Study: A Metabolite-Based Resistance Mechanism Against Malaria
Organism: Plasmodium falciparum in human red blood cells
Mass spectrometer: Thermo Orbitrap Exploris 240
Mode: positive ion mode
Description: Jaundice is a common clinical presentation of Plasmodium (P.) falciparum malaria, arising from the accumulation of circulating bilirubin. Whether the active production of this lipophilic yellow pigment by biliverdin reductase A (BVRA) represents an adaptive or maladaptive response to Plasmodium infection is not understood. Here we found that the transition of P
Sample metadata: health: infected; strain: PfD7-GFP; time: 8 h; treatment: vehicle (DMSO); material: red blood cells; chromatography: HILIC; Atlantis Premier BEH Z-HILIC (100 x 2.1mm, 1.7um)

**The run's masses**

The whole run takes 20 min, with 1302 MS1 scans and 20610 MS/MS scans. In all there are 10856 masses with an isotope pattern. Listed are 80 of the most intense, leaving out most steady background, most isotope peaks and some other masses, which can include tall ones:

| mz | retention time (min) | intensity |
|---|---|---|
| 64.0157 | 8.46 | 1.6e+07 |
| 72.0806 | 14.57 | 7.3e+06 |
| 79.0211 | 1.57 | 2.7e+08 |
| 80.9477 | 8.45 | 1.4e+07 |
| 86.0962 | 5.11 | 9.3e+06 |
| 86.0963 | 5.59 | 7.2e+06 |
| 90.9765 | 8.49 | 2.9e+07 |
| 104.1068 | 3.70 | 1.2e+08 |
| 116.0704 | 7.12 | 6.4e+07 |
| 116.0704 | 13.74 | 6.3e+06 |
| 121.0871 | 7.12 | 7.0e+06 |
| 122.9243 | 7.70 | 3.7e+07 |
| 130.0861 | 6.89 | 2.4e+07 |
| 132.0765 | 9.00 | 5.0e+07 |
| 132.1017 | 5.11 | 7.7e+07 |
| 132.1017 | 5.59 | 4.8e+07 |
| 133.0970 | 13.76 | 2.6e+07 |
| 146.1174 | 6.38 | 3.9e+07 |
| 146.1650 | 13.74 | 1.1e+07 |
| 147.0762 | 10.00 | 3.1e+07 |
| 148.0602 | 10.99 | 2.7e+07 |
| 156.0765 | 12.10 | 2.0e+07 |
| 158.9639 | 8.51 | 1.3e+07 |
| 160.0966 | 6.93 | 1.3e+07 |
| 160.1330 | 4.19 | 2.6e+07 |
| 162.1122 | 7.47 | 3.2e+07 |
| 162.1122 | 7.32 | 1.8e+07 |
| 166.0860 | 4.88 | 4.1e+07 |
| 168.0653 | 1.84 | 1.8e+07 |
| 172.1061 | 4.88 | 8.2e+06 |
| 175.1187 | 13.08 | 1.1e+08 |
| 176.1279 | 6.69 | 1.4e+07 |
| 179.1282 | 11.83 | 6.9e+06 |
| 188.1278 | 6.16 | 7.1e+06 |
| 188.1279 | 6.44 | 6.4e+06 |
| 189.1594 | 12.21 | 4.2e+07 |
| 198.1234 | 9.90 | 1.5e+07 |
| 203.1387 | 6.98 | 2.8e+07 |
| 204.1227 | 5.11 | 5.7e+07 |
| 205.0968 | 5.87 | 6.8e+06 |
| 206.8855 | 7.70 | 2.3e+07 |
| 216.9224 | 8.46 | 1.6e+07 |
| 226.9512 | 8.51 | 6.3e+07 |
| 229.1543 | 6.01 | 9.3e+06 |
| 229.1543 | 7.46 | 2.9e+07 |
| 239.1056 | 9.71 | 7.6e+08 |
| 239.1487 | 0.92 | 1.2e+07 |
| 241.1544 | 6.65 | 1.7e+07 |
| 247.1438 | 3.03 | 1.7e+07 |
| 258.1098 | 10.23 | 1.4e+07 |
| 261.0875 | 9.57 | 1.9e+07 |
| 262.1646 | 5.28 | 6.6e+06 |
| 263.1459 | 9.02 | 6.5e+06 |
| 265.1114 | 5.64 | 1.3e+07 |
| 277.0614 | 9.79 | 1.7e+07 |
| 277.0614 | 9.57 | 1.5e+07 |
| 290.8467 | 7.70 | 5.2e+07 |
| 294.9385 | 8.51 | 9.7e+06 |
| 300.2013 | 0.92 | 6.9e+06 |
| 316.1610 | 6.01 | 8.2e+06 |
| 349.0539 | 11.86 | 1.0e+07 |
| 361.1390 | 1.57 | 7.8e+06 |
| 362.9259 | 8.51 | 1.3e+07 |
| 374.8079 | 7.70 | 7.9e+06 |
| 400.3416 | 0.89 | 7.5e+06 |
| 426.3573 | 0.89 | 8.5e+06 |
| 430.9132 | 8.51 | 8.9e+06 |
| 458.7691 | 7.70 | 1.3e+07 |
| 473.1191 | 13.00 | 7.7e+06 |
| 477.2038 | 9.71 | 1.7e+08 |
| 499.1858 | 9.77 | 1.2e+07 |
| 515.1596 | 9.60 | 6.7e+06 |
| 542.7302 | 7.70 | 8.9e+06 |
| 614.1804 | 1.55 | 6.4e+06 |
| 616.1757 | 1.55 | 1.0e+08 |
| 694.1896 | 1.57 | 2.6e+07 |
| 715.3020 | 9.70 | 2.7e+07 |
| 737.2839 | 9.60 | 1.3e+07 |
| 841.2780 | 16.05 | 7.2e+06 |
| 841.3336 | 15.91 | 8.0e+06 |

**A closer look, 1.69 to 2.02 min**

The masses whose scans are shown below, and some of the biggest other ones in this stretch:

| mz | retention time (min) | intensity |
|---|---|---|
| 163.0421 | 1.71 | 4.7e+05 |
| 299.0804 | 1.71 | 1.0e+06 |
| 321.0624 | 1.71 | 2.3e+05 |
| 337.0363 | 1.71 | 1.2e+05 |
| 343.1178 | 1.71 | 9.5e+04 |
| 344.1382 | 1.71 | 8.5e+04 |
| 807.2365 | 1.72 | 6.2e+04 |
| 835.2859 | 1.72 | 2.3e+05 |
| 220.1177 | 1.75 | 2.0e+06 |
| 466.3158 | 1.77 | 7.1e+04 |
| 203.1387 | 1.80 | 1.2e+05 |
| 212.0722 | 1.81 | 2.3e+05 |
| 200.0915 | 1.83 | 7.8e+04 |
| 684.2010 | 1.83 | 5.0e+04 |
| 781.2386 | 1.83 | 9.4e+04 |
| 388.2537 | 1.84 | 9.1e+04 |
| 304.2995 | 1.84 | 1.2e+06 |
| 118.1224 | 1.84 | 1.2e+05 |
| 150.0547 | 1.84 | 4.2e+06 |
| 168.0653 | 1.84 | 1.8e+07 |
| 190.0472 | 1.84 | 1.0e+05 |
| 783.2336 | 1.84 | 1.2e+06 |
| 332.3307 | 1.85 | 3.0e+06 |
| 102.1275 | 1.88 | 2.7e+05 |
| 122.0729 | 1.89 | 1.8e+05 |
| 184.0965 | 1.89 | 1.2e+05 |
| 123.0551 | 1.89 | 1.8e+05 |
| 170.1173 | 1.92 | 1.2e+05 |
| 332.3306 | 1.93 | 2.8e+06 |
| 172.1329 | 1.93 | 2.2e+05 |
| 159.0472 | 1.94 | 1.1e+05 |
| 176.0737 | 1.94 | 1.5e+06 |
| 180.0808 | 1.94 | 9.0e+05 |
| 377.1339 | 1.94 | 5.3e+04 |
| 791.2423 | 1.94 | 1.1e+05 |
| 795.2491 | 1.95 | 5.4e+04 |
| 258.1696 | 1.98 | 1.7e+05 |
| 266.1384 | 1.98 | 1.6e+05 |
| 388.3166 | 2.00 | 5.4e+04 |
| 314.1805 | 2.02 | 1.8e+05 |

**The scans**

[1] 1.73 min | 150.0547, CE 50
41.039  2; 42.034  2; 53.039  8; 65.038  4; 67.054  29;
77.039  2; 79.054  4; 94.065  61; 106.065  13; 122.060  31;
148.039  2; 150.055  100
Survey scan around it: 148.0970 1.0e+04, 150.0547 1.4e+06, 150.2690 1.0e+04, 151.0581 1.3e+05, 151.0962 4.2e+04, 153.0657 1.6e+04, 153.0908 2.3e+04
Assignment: Composition C8H8NO2+; not identified further. Class: Pyridines and derivatives.
Peak assignments:
- 53.039 C4H5+ (C4H3NO2 lost)
- 65.038 C5H5+ (C3H3NO2 lost)
- 67.054 C5H7+ (C3HNO2 lost)
- 79.054 C6H7+ (C2HNO2 lost)
- 94.065 C6H8N+ (C2O2 lost)
- 106.065 C7H8N+ (CO2 lost)
- 122.060 C7H8NO+ (CO lost)
- 150.055 C8H8NO2+ precursor

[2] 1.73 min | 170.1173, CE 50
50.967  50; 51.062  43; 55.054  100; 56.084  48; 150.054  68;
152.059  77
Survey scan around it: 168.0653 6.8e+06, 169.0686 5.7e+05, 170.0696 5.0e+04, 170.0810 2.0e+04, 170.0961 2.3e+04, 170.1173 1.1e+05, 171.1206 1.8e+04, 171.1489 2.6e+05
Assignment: Composition C9H16NO2+; not identified further. This scan alone may not settle the call. Some main peaks are unassigned, so the spectrum may be mixed. The spectrum may be mixed.

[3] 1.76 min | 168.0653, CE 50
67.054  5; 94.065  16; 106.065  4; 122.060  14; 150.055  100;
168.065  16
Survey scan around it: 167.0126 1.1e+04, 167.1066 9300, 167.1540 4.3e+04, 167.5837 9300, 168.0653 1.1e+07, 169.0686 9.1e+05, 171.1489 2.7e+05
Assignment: C8H10NO3+; most likely C8H9NO3 as [M+H]+. No structure assigned. Class: Pyridines and derivatives.
Peak assignments:
- 67.054 C5H7+
- 94.065 C6H8N+ (C2H2O3 lost)
- 106.065 C7H8N+ (CH2O3 lost)
- 122.060 C7H8NO+ (CH2O2 lost)
- 150.055 C8H8NO2+ (H2O lost)
- 168.065 C8H10NO3+ precursor
Structure candidates for C8H9NO3 [M+H]+, most likely first:
- Pyridoxal, Cc1ncc(CO)c(C=O)c1O 0.15
- none of these 0.85

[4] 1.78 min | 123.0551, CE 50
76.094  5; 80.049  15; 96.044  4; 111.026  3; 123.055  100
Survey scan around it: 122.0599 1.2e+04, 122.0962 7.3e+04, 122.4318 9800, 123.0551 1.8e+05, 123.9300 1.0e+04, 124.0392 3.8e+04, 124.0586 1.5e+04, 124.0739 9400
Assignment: Tentatively Isonicotinamide, NC(=O)c1ccncc1 or a related isomer (C6H6N2O, [M+H]+).
Peak assignments:
- 80.049 C5H6N+ (HNCO lost)
- 96.044 C5H6NO+ (HCN lost)
- 123.055 C6H7N2O+ precursor

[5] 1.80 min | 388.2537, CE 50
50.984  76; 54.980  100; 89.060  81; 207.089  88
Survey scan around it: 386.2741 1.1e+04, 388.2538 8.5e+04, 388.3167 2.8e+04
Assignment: Best ion formula, uncertain: C16H38NO9+. This scan alone may not settle the call. Some main peaks are unassigned, so the spectrum may be mixed.

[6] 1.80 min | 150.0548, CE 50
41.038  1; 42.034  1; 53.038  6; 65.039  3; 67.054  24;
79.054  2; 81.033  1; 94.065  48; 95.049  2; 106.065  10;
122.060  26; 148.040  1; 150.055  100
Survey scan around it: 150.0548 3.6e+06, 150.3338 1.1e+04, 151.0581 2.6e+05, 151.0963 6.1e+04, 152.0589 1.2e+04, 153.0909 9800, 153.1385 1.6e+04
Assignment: Appears at about the same time as scan 3, and the two masses fit one molecule, C8H9NO3, as [M+H]+ there and [M+H-H2O]+ here. The ion is then C8H8NO2+.
Peak assignments:
- 53.038 C4H5+ (C4H3NO2 lost)
- 65.039 C5H5+ (C3H3NO2 lost)
- 67.054 C5H7+ (C3HNO2 lost)
- 79.054 C6H7+ (C2HNO2 lost)
- 94.065 C6H8N+ (C2O2 lost)
- 106.065 C7H8N+ (CO2 lost)
- 122.060 C7H8NO+ (CO lost)
- 150.055 C8H8NO2+ precursor

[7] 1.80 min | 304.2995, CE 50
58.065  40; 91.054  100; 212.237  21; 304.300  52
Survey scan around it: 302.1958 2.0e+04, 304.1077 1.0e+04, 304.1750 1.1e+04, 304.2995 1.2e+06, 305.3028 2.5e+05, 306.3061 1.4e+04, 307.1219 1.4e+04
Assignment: [M]+ of C21H38N: Benzododecinium, CCCCCCCCCCCC[N+](C)(C)Cc1ccccc1, or an isomer much like it. Class: Benzene and substituted derivatives.
Peak assignments:
- 58.065 C3H8N+
- 91.054 C7H7+
- 212.237 C14H30N+ (C7H8 lost)
- 304.300 C21H38N+ precursor

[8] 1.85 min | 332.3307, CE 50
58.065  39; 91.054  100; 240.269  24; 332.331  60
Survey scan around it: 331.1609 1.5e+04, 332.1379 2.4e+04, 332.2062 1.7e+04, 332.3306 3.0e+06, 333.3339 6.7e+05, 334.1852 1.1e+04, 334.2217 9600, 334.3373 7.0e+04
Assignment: Composition C23H42N+; not identified further. Class: Benzene and substituted derivatives.
Peak assignments:
- 58.065 C3H8N+
- 91.054 C7H7+
- 240.269 C16H34N+ (C7H8 lost)
- 332.331 C23H42N+ precursor

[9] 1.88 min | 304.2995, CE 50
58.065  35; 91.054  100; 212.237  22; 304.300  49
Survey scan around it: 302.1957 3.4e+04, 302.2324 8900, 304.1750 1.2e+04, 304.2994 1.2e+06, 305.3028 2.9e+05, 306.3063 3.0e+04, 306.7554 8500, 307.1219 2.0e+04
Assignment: [M]+ of C21H38N: Benzododecinium, CCCCCCCCCCCC[N+](C)(C)Cc1ccccc1, or an isomer much like it. Class: Benzene and substituted derivatives.
Peak assignments:
- 58.065 C3H8N+
- 91.054 C7H7+
- 212.237 C14H30N+ (C7H8 lost)
- 304.300 C21H38N+ precursor

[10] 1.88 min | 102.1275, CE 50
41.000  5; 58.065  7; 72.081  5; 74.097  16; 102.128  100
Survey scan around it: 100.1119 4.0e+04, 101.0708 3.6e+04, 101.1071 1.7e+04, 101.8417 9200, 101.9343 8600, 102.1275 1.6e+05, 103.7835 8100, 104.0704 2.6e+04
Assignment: C6H16N+; most likely C6H15N as [M+H]+. No structure assigned. Class: Organonitrogen compounds.
Peak assignments:
- 58.065 C3H8N+ (C3H8 lost)
- 72.081 C4H10N+ (C2H6 lost)
- 74.097 C4H12N+ (C2H4 lost)
- 102.128 C6H16N+ precursor
Structure candidates for C6H15N [M+H]+, most likely first:
- Triethylamine, CCN(CC)CC 0.45
- none of these 0.55

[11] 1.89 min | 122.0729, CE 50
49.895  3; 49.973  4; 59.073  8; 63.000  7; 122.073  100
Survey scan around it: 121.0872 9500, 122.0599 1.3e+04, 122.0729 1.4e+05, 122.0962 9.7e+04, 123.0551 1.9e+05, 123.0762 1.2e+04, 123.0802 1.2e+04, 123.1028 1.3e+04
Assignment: Composition C5H13ClN+; not identified further. Class: Organonitrogen compounds.
Peak assignments:
- 63.000 C2H4Cl+ (C3H9N lost)
- 122.073 C5H13ClN+ precursor

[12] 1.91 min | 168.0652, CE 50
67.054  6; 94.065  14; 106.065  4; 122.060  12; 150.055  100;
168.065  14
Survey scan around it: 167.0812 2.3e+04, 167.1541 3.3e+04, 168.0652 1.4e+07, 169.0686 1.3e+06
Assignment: C8H10NO3+; most likely C8H9NO3 as [M+H]+. No structure assigned.
Peak assignments:
- 67.054 C5H7+
- 94.065 C6H8N+ (C2H2O3 lost)
- 106.065 C7H8N+ (CH2O3 lost)
- 122.060 C7H8NO+ (CH2O2 lost)
- 150.055 C8H8NO2+ (H2O lost)
- 168.065 C8H10NO3+ precursor
Structure candidates for C8H9NO3 [M+H]+, most likely first:
- Pyridoxal, Cc1ncc(CO)c(C=O)c1O 0.15
- none of these 0.85

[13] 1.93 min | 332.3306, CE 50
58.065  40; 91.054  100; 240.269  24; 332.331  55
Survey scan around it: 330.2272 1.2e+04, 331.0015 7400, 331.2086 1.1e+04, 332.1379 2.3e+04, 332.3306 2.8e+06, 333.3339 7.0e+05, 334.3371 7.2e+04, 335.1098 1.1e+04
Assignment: [M]+ of C23H42N: Benzyl-dimethyl-tetradecylammonium, CCCCCCCCCCCCCC[N+](C)(C)Cc1ccccc1, or an isomer much like it. Class: Benzene and substituted derivatives.
Peak assignments:
- 58.065 C3H8N+
- 91.054 C7H7+
- 240.269 C16H34N+ (C7H8 lost)
- 332.331 C23H42N+ precursor

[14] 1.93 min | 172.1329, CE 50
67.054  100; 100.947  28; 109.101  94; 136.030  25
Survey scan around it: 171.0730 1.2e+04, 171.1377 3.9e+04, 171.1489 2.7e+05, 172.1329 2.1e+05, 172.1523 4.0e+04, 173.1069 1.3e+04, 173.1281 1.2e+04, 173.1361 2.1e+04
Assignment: Composition C9H18NO2+; not identified further.
Peak assignments:
- 67.054 C5H7+
- 109.101 C8H13+ (CH5NO2 lost)

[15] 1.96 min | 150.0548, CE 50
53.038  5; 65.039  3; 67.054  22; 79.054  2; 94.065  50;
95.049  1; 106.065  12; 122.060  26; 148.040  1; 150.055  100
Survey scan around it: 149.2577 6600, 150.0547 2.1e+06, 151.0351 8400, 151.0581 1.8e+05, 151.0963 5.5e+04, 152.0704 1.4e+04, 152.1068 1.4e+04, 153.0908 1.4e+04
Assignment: This mass peaks at the same time as that of scan 3, and together they fit one molecule, C8H9NO3, as [M+H]+ there and [M+H-H2O]+ here. The ion is then C8H8NO2+.
Peak assignments:
- 53.038 C4H5+ (C4H3NO2 lost)
- 65.039 C5H5+ (C3H3NO2 lost)
- 67.054 C5H7+ (C3HNO2 lost)
- 94.065 C6H8N+ (C2O2 lost)
- 106.065 C7H8N+ (CO2 lost)
- 122.060 C7H8NO+ (CO lost)
- 150.055 C8H8NO2+ precursor

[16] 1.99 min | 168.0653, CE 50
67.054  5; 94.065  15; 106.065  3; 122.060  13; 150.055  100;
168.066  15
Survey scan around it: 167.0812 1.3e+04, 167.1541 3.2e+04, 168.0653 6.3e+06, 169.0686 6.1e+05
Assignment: C8H10NO3+; most likely C8H9NO3 as [M+H]+. No structure assigned. Class: Pyridines and derivatives.
Peak assignments:
- 67.054 C5H7+
- 94.065 C6H8N+ (C2H2O3 lost)
- 122.060 C7H8NO+ (CH2O2 lost)
- 150.055 C8H8NO2+ (H2O lost)
- 168.066 C8H10NO3+ precursor
Structure candidates for C8H9NO3 [M+H]+, most likely first:
- Pyridoxal, Cc1ncc(CO)c(C=O)c1O 0.15
- none of these 0.85

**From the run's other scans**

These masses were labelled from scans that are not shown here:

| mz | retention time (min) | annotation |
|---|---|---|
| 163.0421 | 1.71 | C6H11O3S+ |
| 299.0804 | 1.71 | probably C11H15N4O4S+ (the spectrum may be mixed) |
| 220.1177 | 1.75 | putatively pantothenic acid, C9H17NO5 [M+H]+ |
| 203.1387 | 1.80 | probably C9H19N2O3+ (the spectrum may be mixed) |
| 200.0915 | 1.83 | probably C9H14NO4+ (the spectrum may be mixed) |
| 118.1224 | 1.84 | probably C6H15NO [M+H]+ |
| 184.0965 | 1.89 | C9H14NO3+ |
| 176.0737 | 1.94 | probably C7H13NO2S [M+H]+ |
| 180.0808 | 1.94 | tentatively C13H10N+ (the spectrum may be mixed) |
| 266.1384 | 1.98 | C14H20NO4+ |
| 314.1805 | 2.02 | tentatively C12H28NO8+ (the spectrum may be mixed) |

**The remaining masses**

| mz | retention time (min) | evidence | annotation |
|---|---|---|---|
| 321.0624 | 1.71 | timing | probably [M+Na]+ of the molecule that gives 299.0804 (C11H14N4O4S) |
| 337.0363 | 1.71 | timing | probably [M+K]+ of the molecule that gives 299.0804 (C11H14N4O4S) |
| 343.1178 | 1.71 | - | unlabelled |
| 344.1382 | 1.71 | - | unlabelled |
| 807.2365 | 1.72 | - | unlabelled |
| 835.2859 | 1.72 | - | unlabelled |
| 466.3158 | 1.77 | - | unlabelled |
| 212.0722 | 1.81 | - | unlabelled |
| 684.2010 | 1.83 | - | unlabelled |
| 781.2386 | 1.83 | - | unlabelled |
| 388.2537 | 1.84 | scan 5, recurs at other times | tentatively C16H38NO9+ (the spectrum may be mixed) (perhaps background, or a peak's tail) |
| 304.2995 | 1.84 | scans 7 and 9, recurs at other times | Benzododecinium or an isomer, C21H38N [M]+, usually a lab contaminant (perhaps background, or a peak's tail) |
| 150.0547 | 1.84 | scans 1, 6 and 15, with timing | probably [M+H-H2O]+ of the molecule that gives 168.0653 (C8H9NO3) |
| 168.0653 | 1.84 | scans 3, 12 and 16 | probably C8H9NO3 [M+H]+ |
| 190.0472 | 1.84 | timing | probably [M+Na]+ of the molecule that gives 168.0653 (C8H9NO3) |
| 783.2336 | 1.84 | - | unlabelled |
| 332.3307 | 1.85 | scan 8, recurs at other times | C23H42N+ (perhaps background, or a peak's tail) |
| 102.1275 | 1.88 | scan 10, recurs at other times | probably C6H15N [M+H]+ (perhaps background, or a peak's tail) |
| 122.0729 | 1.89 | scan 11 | C5H13ClN+ |
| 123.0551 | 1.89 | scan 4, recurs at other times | tentatively Isonicotinamide or an isomer, C6H6N2O [M+H]+ (perhaps background, or a peak's tail) |
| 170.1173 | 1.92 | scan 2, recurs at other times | probably C9H16NO2+ (the spectrum may be mixed) (perhaps background, or a peak's tail) |
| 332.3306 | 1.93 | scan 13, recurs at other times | Benzyl-dimethyl-tetradecylammonium or an isomer, C23H42N [M]+, usually a lab contaminant (perhaps background, or a peak's tail) |
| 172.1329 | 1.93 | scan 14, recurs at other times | C9H18NO2+ (perhaps background, or a peak's tail) |
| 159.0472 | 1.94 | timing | probably [M+H-NH3]+ of the molecule that gives 176.0737 (C7H13NO2S) |
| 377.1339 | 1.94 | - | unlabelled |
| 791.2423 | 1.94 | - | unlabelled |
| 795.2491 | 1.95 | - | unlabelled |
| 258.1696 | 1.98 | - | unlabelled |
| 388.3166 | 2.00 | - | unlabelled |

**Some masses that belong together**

- At 1.71 min, 3 masses probably come from one molecule, C11H14N4O4S: 299.0804 [M+H]+, 321.0624 [M+Na]+ and 337.0363 [M+K]+.
- At 1.84 min, 3 masses probably come from one molecule, C8H9NO3: 168.0653 [M+H]+, 190.0472 [M+Na]+ and 150.0547 [M+H-H2O]+.
- At 1.94 min, 2 masses probably come from one molecule, C7H13NO2S: 176.0737 [M+H]+ and 159.0472 [M+H-NH3]+.